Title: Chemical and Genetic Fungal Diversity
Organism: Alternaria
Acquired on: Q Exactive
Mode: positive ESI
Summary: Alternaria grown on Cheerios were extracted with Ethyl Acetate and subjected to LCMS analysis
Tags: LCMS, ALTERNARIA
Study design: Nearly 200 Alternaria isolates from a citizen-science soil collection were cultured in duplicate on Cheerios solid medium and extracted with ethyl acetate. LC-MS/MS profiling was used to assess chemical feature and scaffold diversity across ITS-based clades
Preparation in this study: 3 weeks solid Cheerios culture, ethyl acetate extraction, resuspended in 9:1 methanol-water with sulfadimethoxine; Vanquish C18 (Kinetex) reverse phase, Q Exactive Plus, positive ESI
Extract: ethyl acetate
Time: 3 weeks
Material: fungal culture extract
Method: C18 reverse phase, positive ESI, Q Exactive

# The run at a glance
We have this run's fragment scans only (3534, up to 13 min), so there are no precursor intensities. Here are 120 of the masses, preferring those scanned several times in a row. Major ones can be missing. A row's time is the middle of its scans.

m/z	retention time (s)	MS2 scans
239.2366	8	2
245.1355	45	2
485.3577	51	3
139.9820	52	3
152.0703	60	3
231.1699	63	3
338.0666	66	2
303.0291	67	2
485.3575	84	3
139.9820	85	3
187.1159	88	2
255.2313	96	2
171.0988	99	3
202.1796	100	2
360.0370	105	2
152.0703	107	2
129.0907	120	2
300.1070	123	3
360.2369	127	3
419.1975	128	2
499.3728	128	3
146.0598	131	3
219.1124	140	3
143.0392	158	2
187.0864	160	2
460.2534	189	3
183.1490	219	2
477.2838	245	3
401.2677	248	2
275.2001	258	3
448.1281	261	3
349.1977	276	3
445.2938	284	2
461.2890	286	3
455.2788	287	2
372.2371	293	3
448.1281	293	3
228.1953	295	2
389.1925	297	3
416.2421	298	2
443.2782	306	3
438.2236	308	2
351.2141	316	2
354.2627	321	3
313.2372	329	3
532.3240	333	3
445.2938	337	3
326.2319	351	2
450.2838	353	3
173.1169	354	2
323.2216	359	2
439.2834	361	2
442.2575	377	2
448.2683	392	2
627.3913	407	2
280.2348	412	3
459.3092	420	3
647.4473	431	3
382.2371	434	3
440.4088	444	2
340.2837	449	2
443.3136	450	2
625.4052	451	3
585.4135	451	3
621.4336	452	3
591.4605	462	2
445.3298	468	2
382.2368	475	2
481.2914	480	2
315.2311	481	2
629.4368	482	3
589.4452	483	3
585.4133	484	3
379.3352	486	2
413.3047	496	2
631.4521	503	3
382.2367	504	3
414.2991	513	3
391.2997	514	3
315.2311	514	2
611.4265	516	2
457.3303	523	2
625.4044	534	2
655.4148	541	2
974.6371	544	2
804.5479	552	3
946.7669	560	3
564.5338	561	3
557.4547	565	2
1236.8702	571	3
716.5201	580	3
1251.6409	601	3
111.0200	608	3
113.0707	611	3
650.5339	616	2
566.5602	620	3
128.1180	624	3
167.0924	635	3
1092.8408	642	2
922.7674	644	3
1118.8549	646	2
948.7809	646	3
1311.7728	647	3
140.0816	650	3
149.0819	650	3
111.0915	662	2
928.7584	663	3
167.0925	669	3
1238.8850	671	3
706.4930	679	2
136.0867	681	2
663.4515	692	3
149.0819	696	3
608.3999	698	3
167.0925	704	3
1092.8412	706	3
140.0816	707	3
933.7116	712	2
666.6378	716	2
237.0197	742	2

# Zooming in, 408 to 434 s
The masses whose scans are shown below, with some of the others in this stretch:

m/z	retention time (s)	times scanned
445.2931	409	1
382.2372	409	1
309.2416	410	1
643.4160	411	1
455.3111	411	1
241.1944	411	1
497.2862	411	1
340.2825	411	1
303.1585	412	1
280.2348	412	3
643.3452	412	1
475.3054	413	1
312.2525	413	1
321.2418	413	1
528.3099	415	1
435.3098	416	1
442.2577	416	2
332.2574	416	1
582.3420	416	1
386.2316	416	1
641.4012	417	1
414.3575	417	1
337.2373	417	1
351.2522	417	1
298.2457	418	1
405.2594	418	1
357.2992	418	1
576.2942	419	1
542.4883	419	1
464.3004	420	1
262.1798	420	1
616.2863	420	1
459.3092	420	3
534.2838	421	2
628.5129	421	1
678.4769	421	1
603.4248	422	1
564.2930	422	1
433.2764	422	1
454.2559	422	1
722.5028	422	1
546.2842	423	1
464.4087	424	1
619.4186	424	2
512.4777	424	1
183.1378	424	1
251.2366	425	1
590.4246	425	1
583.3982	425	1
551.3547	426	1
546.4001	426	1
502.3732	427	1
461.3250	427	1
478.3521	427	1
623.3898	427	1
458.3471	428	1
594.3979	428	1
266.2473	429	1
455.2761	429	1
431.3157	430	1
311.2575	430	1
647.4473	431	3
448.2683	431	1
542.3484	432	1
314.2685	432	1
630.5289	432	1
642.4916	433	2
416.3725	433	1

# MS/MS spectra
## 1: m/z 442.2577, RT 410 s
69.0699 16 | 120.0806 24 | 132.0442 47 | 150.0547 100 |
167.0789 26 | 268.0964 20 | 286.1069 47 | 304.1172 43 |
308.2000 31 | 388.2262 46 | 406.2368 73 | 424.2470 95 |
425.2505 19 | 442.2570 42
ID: Ion formula C26H36NO5+; adduct and structure open.
Assigned peaks: 69.0699 C5H9+; 120.0806 C8H10N+; 132.0442 C8H6NO+; 150.0547 C8H8NO2+; 268.0964 C16H14NO3+; 286.1069 C16H16NO4+; 304.1172 C16H18NO5+; 308.2000 C21H26NO+; 388.2262 C26H30NO2+ (3 H2O lost); 406.2368 C26H32NO3+ (2 H2O lost); 424.2470 C26H34NO4+ (H2O lost); 442.2570 C26H36NO5+ precursor

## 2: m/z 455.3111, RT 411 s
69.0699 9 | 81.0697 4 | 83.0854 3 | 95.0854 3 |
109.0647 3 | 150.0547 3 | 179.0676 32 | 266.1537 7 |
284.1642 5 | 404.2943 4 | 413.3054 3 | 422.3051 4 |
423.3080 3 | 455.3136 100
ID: Fragments with one fitting formula: 109.0647 C7H9O+, 95.0854 C7H11+, 83.0854 C6H11+, 81.0697 C6H9+, 69.0699 C5H9+.

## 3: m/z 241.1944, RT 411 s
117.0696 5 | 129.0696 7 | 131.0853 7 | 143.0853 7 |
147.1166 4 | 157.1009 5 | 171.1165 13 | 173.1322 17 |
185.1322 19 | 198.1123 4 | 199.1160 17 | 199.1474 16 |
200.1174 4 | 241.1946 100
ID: Ion formula C18H25+; adduct and structure open.
Assigned peaks: 117.0696 C9H9+; 129.0696 C10H9+; 131.0853 C10H11+; 143.0853 C11H11+ (C7H14 lost); 147.1166 C11H15+ (C7H10 lost); 157.1009 C12H13+ (C6H12 lost); 171.1165 C13H15+ (C5H10 lost); 173.1322 C13H17+ (C5H8 lost); 185.1322 C14H17+ (C4H8 lost); 199.1474 C15H19+ (C3H6 lost); 241.1946 C18H25+ precursor

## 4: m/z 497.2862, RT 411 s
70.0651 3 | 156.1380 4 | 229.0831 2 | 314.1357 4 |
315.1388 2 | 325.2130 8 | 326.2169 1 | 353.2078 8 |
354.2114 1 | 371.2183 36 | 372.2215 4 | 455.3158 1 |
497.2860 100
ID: Ion C28H42NaO6+, likely [M+Na]+ of C28H42O6; structure open.
Assigned peaks: 229.0831 C12H14NaO3+; 325.2130 C20H30NaO2+; 353.2078 C21H30NaO3+; 371.2183 C21H32NaO4+; 497.2860 C28H42NaO6+ precursor

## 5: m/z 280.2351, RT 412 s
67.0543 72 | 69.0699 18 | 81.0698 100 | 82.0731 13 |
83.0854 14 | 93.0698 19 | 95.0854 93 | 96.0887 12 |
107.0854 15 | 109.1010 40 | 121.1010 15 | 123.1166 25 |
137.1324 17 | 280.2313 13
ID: Fragments with one fitting formula: 83.0854 C6H11+, 69.0699 C5H9+, 67.0543 C5H7+.

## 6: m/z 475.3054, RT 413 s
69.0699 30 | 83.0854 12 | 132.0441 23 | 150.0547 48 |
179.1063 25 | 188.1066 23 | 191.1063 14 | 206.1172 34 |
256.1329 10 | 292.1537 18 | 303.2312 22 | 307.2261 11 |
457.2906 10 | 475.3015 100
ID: Comes out with scan 4, and together they fit one molecule, C28H42O6, as [M+Na]+ there and [M+H]+ here. Going by this scan only: Fragments with one fitting formula: 83.0854 C6H11+, 69.0699 C5H9+.

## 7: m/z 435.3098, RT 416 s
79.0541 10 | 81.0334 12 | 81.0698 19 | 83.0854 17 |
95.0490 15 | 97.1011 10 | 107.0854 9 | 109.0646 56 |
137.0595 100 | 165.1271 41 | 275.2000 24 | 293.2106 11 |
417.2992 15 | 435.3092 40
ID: Tentative composition C26H43O5+.
Assigned peaks: 79.0541 C6H7+; 81.0334 C5H5O+; 81.0698 C6H9+; 83.0854 C6H11+; 95.0490 C6H7O+; 97.1011 C7H13+; 107.0854 C8H11+; 109.0646 C7H9O+; 137.0595 C8H9O2+; 165.1271 C11H17O+; 275.2000 C18H27O2+; 293.2106 C18H29O3+; 417.2992 C26H41O4+ (H2O lost); 435.3092 C26H43O5+ precursor

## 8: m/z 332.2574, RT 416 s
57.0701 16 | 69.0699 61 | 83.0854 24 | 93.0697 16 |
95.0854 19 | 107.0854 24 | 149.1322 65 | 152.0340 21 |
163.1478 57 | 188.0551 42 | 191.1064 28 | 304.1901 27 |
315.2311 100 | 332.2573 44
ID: Ion formula C21H34NO2+; adduct and structure open.
Assigned peaks: 57.0701 C4H9+; 69.0699 C5H9+; 83.0854 C6H11+; 93.0697 C7H9+; 95.0854 C7H11+; 107.0854 C8H11+; 149.1322 C11H17+; 163.1478 C12H19+; 191.1064 C12H15O2+; 315.2311 C21H31O2+ (NH3 lost); 332.2573 C21H34NO2+ precursor

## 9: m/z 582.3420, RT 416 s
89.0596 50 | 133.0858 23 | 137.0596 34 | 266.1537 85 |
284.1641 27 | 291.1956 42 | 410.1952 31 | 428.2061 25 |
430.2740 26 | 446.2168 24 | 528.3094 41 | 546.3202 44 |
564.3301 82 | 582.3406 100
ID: Neutral losses: 2 H2O to 546.3202, 3 H2O to 528.3094. Tentative formulas, best first: C34H48NO7+ 0.86. Assuming C34H48NO7+: fragments: 564.3301 C34H46NO6+, 546.3202 C34H44NO5+, 528.3094 C34H42NO4+, 446.2168 C24H32NO7+, 430.2740 C29H36NO2+, 428.2061 C24H30NO6+, 410.1952 C24H28NO5+, 291.1956 C18H27O3+, 284.1641 C18H22NO2+, 266.1537 C18H20NO+, 137.0596 C8H9O2+.

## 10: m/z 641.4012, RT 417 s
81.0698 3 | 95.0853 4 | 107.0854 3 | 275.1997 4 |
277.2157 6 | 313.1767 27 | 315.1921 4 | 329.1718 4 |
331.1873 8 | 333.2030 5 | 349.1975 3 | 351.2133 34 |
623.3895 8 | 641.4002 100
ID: Ion C36H58NaO8+, likely [M+Na]+ of C36H58O8; structure open.
Assigned peaks: 81.0698 C6H9+; 95.0853 C7H11+; 107.0854 C8H11+; 275.1997 C18H27O2+; 277.2157 C18H29O2+; 313.1767 C18H26NaO3+; 315.1921 C18H28NaO3+; 329.1718 C18H26NaO4+; 331.1873 C18H28NaO4+; 333.2030 C18H30NaO4+; 349.1975 C18H30NaO5+; 351.2133 C18H32NaO5+; 623.3895 C36H56NaO7+ (H2O lost); 641.4002 C36H58NaO8+ precursor

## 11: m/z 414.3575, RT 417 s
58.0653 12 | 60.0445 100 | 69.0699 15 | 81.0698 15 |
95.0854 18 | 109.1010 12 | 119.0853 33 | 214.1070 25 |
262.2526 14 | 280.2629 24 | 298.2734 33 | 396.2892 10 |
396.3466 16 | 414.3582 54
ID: Ion formula C24H48NO4+; adduct and structure open.
Assigned peaks: 58.0653 C3H8N+; 60.0445 C2H6NO+; 69.0699 C5H9+; 81.0698 C6H9+; 95.0854 C7H11+; 109.1010 C8H13+; 119.0853 C9H11+; 280.2629 C18H34NO+; 298.2734 C18H36NO2+; 396.3466 C24H46NO3+ (H2O lost); 414.3582 C24H48NO4+ precursor

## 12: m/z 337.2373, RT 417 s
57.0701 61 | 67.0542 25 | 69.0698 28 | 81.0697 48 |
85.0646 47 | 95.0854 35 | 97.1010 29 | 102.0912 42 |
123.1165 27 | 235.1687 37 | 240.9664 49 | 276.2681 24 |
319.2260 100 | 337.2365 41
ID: Ion C20H33O4+, likely [M+H]+ of C20H32O4; structure open.
Assigned peaks: 57.0701 C4H9+; 67.0542 C5H7+; 69.0698 C5H9+; 81.0697 C6H9+; 85.0646 C5H9O+; 95.0854 C7H11+; 97.1010 C7H13+; 123.1165 C9H15+; 235.1687 C15H23O2+; 319.2260 C20H31O3+ (H2O lost); 337.2365 C20H33O4+ precursor

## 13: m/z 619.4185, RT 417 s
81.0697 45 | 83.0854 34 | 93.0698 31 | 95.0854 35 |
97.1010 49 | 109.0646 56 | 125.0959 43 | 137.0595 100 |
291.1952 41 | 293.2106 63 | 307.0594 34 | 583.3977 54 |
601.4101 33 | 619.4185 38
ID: Ion C36H59O8+, likely [M+H]+ of C36H58O8; structure open.
Assigned peaks: 81.0697 C6H9+; 83.0854 C6H11+; 93.0698 C7H9+; 95.0854 C7H11+; 97.1010 C7H13+; 109.0646 C7H9O+; 125.0959 C8H13O+; 137.0595 C8H9O2+; 291.1952 C18H27O3+; 293.2106 C18H29O3+; 583.3977 C36H55O6+ (2 H2O lost); 601.4101 C36H57O7+ (H2O lost); 619.4185 C36H59O8+ precursor

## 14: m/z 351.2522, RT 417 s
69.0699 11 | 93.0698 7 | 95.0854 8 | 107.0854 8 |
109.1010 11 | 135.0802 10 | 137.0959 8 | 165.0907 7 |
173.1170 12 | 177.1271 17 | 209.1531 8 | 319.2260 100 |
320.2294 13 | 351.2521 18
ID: Ion C21H35O4+, likely [M+H]+ of C21H34O4; structure open.
Assigned peaks: 69.0699 C5H9+; 93.0698 C7H9+; 95.0854 C7H11+; 107.0854 C8H11+; 109.1010 C8H13+; 135.0802 C9H11O+; 137.0959 C9H13O+; 165.0907 C10H13O2+; 173.1170 C9H17O3+; 177.1271 C12H17O+; 209.1531 C13H21O2+; 319.2260 C20H31O3+ (CH4O lost); 351.2521 C21H35O4+ precursor

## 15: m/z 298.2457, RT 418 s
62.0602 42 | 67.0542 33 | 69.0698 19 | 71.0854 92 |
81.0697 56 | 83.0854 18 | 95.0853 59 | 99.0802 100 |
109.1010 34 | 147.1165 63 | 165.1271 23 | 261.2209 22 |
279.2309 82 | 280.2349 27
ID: Tentative composition C18H33O3+. The selected precursor is its M+1 isotope peak.

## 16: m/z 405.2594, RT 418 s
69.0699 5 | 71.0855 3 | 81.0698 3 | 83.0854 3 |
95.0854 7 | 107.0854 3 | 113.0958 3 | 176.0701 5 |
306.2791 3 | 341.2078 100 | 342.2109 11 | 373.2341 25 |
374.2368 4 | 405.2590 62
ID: Ion C22H38NaO5+, likely [M+Na]+ of C22H38O5; structure open.
Assigned peaks: 69.0699 C5H9+; 95.0854 C7H11+; 373.2341 C21H34NaO4+ (CH4O lost); 405.2590 C22H38NaO5+ precursor
Structure candidates for C22H38O5 [M+Na]+, most likely first: CCCCCC(C=CC1C(OC)CC(=O)C1CCCCCCC(=O)O)OC (0.12); other (0.88)

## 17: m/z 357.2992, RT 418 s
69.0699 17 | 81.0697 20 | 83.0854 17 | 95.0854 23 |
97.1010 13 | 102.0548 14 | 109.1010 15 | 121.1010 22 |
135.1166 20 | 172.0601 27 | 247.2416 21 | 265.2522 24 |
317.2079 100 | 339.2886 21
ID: Ion formula C21H41O4+; adduct and structure open. Likely class: Glycerolipids.
Assigned peaks: 69.0699 C5H9+; 81.0697 C6H9+; 83.0854 C6H11+; 95.0854 C7H11+; 97.1010 C7H13+; 109.1010 C8H13+; 135.1166 C10H15+; 247.2416 C18H31+; 265.2522 C18H33O+ (C3H8O3 lost); 339.2886 C21H39O3+ (H2O lost)

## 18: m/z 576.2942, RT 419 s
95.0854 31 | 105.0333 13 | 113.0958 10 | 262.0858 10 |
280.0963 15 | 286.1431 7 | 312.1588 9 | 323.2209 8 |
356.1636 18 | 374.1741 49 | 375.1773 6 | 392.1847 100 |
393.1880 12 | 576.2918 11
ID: Tentative formulas, best first: C34H42NO7+ 0.67. Assuming C34H42NO7+: fragment formulas: 392.1847 C24H26NO4+, 374.1741 C24H24NO3+, 356.1636 C24H22NO2+, 323.2209 C19H31O4+, 312.1588 C19H22NO3+, 286.1431 C17H20NO3+, 280.0963 C17H14NO3+, 262.0858 C17H12NO2+, 113.0958 C7H13O+, 105.0333 C7H5O+, 95.0854 C7H11+.

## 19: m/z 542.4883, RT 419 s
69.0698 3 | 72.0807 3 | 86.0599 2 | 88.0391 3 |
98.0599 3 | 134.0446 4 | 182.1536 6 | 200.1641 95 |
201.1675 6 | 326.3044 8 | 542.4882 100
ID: Tentative composition C31H64N3O4+.
Assigned peaks: 134.0446 C4H8NO4+; 182.1536 C11H20NO+; 200.1641 C11H22NO2+; 326.3044 C20H40NO2+; 542.4882 C31H64N3O4+ precursor

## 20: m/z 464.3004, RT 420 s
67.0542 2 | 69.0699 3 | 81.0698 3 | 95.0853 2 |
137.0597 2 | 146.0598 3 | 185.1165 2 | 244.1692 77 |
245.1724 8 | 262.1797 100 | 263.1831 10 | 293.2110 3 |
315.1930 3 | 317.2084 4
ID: Tentative formulas, best first: C26H42NO6+ 0.44.

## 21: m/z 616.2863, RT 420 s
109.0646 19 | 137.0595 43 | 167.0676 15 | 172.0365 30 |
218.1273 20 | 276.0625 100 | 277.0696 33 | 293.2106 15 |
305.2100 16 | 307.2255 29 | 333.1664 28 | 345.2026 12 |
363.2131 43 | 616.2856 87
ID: Fragments with one fitting formula: 137.0595 C8H9O2+, 109.0646 C7H9O+. Tentative formulas, best first: C34H43NNaO8+ 0.13.

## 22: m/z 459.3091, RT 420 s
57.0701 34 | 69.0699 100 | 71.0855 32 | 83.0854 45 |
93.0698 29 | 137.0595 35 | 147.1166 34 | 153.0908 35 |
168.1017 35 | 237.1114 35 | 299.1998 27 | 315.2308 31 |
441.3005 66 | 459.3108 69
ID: Ion C28H43O5+, likely [M+H]+ of C28H42O5; structure open.
Assigned peaks: 57.0701 C4H9+; 69.0699 C5H9+; 71.0855 C5H11+; 83.0854 C6H11+; 93.0698 C7H9+; 137.0595 C8H9O2+; 147.1166 C11H15+; 153.0908 C9H13O2+; 237.1114 C13H17O4+; 299.1998 C20H27O2+; 315.2308 C21H31O2+; 441.3005 C28H41O4+ (H2O lost); 459.3108 C28H43O5+ precursor
Structure candidates for C28H42O5 [M+H]+, most likely first: CC(C)C(C)C=CC(C)C1CCC2(O)C3=CC(=O)C45CC(O)CCC4(C)C3(CCC12C)OO5 (in silico) (0.07); Chaxine B, CC(C)C(C)C=CC(C)C1CCC2C(=CC(=O)OC3(C)CCC(O)CC3=O)C(=O)CCC21C (0.06); other (0.87)

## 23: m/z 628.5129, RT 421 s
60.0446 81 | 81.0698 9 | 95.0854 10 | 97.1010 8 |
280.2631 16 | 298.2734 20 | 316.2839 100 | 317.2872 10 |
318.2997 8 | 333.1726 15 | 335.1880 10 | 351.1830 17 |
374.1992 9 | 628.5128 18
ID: Ion C36H70NO7+, likely [M+H]+ of C36H69NO7; structure open.
Assigned peaks: 60.0446 C2H6NO+; 81.0698 C6H9+; 95.0854 C7H11+; 97.1010 C7H13+; 280.2631 C18H34NO+; 298.2734 C18H36NO2+; 316.2839 C18H38NO3+; 318.2997 C18H40NO3+; 628.5128 C36H70NO7+ precursor

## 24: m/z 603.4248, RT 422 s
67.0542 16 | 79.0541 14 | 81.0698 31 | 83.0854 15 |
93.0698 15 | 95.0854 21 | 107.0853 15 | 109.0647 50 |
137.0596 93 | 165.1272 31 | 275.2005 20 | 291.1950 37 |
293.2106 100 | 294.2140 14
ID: Tentative composition C36H59O7+.
Assigned peaks: 67.0542 C5H7+; 79.0541 C6H7+; 81.0698 C6H9+; 83.0854 C6H11+; 93.0698 C7H9+; 95.0854 C7H11+; 107.0853 C8H11+; 109.0647 C7H9O+; 137.0596 C8H9O2+; 165.1272 C11H17O+; 275.2005 C18H27O2+; 291.1950 C18H27O3+; 293.2106 C18H29O3+

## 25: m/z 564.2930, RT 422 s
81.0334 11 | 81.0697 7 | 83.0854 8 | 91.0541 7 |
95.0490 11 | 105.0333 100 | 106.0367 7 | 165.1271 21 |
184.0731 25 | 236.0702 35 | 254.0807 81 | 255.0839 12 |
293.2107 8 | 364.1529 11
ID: Fragments with one fitting formula: 165.1271 C11H17O+, 95.0490 C6H7O+, 91.0541 C7H7+, 83.0854 C6H11+, 81.0697 C6H9+, 81.0334 C5H5O+.

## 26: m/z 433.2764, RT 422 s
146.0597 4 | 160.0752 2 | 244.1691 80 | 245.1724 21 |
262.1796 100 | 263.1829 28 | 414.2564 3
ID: Unassigned.

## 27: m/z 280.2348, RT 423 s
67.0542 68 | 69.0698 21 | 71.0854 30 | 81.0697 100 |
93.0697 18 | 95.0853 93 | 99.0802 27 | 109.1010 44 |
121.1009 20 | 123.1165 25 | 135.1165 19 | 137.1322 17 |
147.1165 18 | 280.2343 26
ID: Tentative composition C18H31O2+. The selected precursor is its M+1 isotope peak.

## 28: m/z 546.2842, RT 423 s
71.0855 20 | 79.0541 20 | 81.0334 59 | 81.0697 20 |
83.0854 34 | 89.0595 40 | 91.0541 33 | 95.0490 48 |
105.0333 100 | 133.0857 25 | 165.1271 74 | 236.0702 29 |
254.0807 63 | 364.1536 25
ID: Tentative composition C33H40NO6+.
Assigned peaks: 71.0855 C5H11+; 79.0541 C6H7+; 81.0334 C5H5O+; 81.0697 C6H9+; 83.0854 C6H11+; 91.0541 C7H7+; 95.0490 C6H7O+; 105.0333 C7H5O+; 165.1271 C11H17O+; 236.0702 C15H10NO2+; 254.0807 C15H12NO3+; 364.1536 C22H22NO4+

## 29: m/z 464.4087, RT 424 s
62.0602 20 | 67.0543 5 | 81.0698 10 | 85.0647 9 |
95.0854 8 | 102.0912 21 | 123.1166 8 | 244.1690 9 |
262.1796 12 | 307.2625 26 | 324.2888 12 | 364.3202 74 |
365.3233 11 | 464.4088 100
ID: Ion C29H54NO3+, likely [M+H]+ of C29H53NO3; structure open.
Assigned peaks: 62.0602 C2H8NO+; 67.0543 C5H7+; 81.0698 C6H9+; 85.0647 C5H9O+; 95.0854 C7H11+; 102.0912 C5H12NO+; 123.1166 C9H15+; 244.1690 C16H22NO+; 307.2625 C20H35O2+; 324.2888 C20H38NO2+; 364.3202 C23H42NO2+; 464.4088 C29H54NO3+ precursor
Structure candidates for C29H53NO3 [M+H]+, most likely first: CCCCCC=CCC=CCCCCCCCC(=O)OCCN1C(C)(C)CC(O)CC1(C)C (in silico) (0.20); other (0.80)

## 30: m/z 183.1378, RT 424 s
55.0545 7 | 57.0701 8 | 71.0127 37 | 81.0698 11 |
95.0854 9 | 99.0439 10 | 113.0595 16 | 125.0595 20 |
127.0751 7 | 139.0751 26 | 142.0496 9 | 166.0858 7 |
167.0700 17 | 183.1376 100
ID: Ion C11H19O2+, likely [M+H]+ of C11H18O2; structure open.
Assigned peaks: 55.0545 C4H7+; 57.0701 C4H9+; 71.0127 C3H3O2+; 81.0698 C6H9+; 95.0854 C7H11+ (C4H8O2 lost); 99.0439 C5H7O2+ (C6H12 lost); 113.0595 C6H9O2+ (C5H10 lost); 125.0595 C7H9O2+ (C4H10 lost); 127.0751 C7H11O2+ (C4H8 lost); 139.0751 C8H11O2+ (C3H8 lost); 183.1376 C11H19O2+ precursor
Structure candidates for C11H18O2 [M+H]+, most likely first: 2-hexyl-2,3-dihydropyran-4-one, CCCCCCC1CC(=O)C=CO1 (0.18); 4-hexyl-3-hydroxycyclopent-2-en-1-one, CCCCCCC1CC(=O)C=C1O (0.04); 3-methyl-2-pentyl-2,3-dihydropyran-4-one, CCCCCC1OC=CC(=O)C1C (0.04); 2-methyl-2-pentyl-3H-pyran-4-one, CCCCCC1(C)CC(=O)C=CO1 (0.04); other (0.70)

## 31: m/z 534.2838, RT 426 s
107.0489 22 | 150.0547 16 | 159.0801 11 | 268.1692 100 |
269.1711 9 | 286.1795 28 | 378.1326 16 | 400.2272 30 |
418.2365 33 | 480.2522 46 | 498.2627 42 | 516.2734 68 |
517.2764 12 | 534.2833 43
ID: Ion formula C32H40NO6+; adduct and structure open.
Assigned peaks: 107.0489 C7H7O+; 150.0547 C8H8NO2+; 159.0801 C11H11O+; 268.1692 C18H22NO+; 286.1795 C18H24NO2+; 378.1326 C22H20NO5+; 400.2272 C27H30NO2+; 418.2365 C27H32NO3+; 480.2522 C32H34NO3+ (3 H2O lost); 498.2627 C32H36NO4+ (2 H2O lost); 516.2734 C32H38NO5+ (H2O lost); 534.2833 C32H40NO6+ precursor

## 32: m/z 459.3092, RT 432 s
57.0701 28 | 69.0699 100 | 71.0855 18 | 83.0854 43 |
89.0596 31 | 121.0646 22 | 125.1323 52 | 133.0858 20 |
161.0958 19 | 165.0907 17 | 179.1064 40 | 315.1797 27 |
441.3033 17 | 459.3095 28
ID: Ion C28H43O5+, likely [M+H]+ of C28H42O5; structure open. This scan alone may not settle the call.
Assigned peaks: 57.0701 C4H9+; 69.0699 C5H9+; 71.0855 C5H11+; 83.0854 C6H11+; 121.0646 C8H9O+; 125.1323 C9H17+; 161.0958 C11H13O+; 165.0907 C10H13O2+; 179.1064 C11H15O2+; 459.3095 C28H43O5+ precursor

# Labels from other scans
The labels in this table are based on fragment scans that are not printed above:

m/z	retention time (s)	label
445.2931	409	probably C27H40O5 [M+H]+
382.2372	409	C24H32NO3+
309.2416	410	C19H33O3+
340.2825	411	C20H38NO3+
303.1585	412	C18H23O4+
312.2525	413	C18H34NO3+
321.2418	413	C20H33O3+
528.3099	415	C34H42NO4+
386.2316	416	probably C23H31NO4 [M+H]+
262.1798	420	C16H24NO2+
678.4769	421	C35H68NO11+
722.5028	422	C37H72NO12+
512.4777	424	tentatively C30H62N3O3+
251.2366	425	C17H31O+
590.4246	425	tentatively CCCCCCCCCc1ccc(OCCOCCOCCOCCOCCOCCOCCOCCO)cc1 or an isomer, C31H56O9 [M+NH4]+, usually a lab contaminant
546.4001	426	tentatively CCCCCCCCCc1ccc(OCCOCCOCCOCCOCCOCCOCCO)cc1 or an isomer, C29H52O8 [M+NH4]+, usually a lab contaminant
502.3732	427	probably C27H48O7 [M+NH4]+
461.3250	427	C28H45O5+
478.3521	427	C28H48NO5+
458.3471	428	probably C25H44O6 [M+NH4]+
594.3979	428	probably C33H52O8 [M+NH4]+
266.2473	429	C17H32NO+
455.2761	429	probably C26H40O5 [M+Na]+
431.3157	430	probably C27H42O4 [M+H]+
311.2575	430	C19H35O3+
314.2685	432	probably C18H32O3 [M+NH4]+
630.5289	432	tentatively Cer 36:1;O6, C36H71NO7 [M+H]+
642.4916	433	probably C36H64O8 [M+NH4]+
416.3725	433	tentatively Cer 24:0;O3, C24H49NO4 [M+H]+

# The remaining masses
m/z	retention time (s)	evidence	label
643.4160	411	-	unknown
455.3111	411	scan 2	unknown
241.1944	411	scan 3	C18H25+
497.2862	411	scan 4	probably C28H42O6 [M+Na]+
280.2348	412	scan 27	perhaps an isotope peak of C18H31O2+
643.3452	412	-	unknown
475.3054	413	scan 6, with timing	probably [M+H]+ of the molecule that gives 497.2862 (C28H42O6)
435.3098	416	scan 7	tentatively C26H43O5+
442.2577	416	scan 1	C26H36NO5+
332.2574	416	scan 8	C21H34NO2+
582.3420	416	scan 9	unknown
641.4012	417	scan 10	probably C36H58O8 [M+Na]+
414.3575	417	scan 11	C24H48NO4+
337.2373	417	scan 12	probably C20H32O4 [M+H]+
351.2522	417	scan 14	probably C21H34O4 [M+H]+
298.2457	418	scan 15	perhaps an isotope peak of C18H33O3+
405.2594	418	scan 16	probably C22H38O5 [M+Na]+
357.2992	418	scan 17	C21H41O4+
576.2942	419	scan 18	unknown
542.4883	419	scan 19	tentatively C31H64N3O4+
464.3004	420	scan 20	unknown
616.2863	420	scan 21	unknown
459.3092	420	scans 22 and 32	probably C28H42O5 [M+H]+
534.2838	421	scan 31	C32H40NO6+
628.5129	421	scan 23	probably C36H69NO7 [M+H]+
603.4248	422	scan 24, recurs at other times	tentatively C36H59O7+ (perhaps background, or a peak's tail)
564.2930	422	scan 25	unknown
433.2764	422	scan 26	unknown
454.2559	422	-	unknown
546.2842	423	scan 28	tentatively C33H40NO6+
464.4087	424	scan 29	probably C29H53NO3 [M+H]+
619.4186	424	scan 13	probably C36H58O8 [M+H]+
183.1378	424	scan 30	probably C11H18O2 [M+H]+
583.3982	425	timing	probably [M+H-2H2O]+ of the molecule that gives 619.4186 (C36H58O8)
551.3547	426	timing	probably [M+Na]+ of the molecule that gives 546.4001 (tentatively CCCCCCCCCc1ccc(OCCOCCOCCOCCOCCOCCOCCO)cc1 or an isomer), usually a lab contaminant
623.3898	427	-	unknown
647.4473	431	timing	probably [M+Na]+ of the molecule that gives 642.4916 (C36H64O8)
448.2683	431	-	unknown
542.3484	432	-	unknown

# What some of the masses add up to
- At 411 s, 2 masses probably come from one molecule, C28H42O6: 497.2862 [M+Na]+ and 475.3054 [M+H]+.
- At 424 s, 2 masses probably come from one molecule, C36H58O8: 619.4186 [M+H]+ and 583.3982 [M+H-2H2O]+.
- At 426 s, 2 masses probably come from one molecule, tentatively CCCCCCCCCc1ccc(OCCOCCOCCOCCOCCOCCOCCO)cc1 or an isomer (C29H52O8), usually a lab contaminant: 546.4001 [M+NH4]+ and 551.3547 [M+Na]+.
- At 433 s, 2 masses probably come from one molecule, C36H64O8: 642.4916 [M+NH4]+ and 647.4473 [M+Na]+.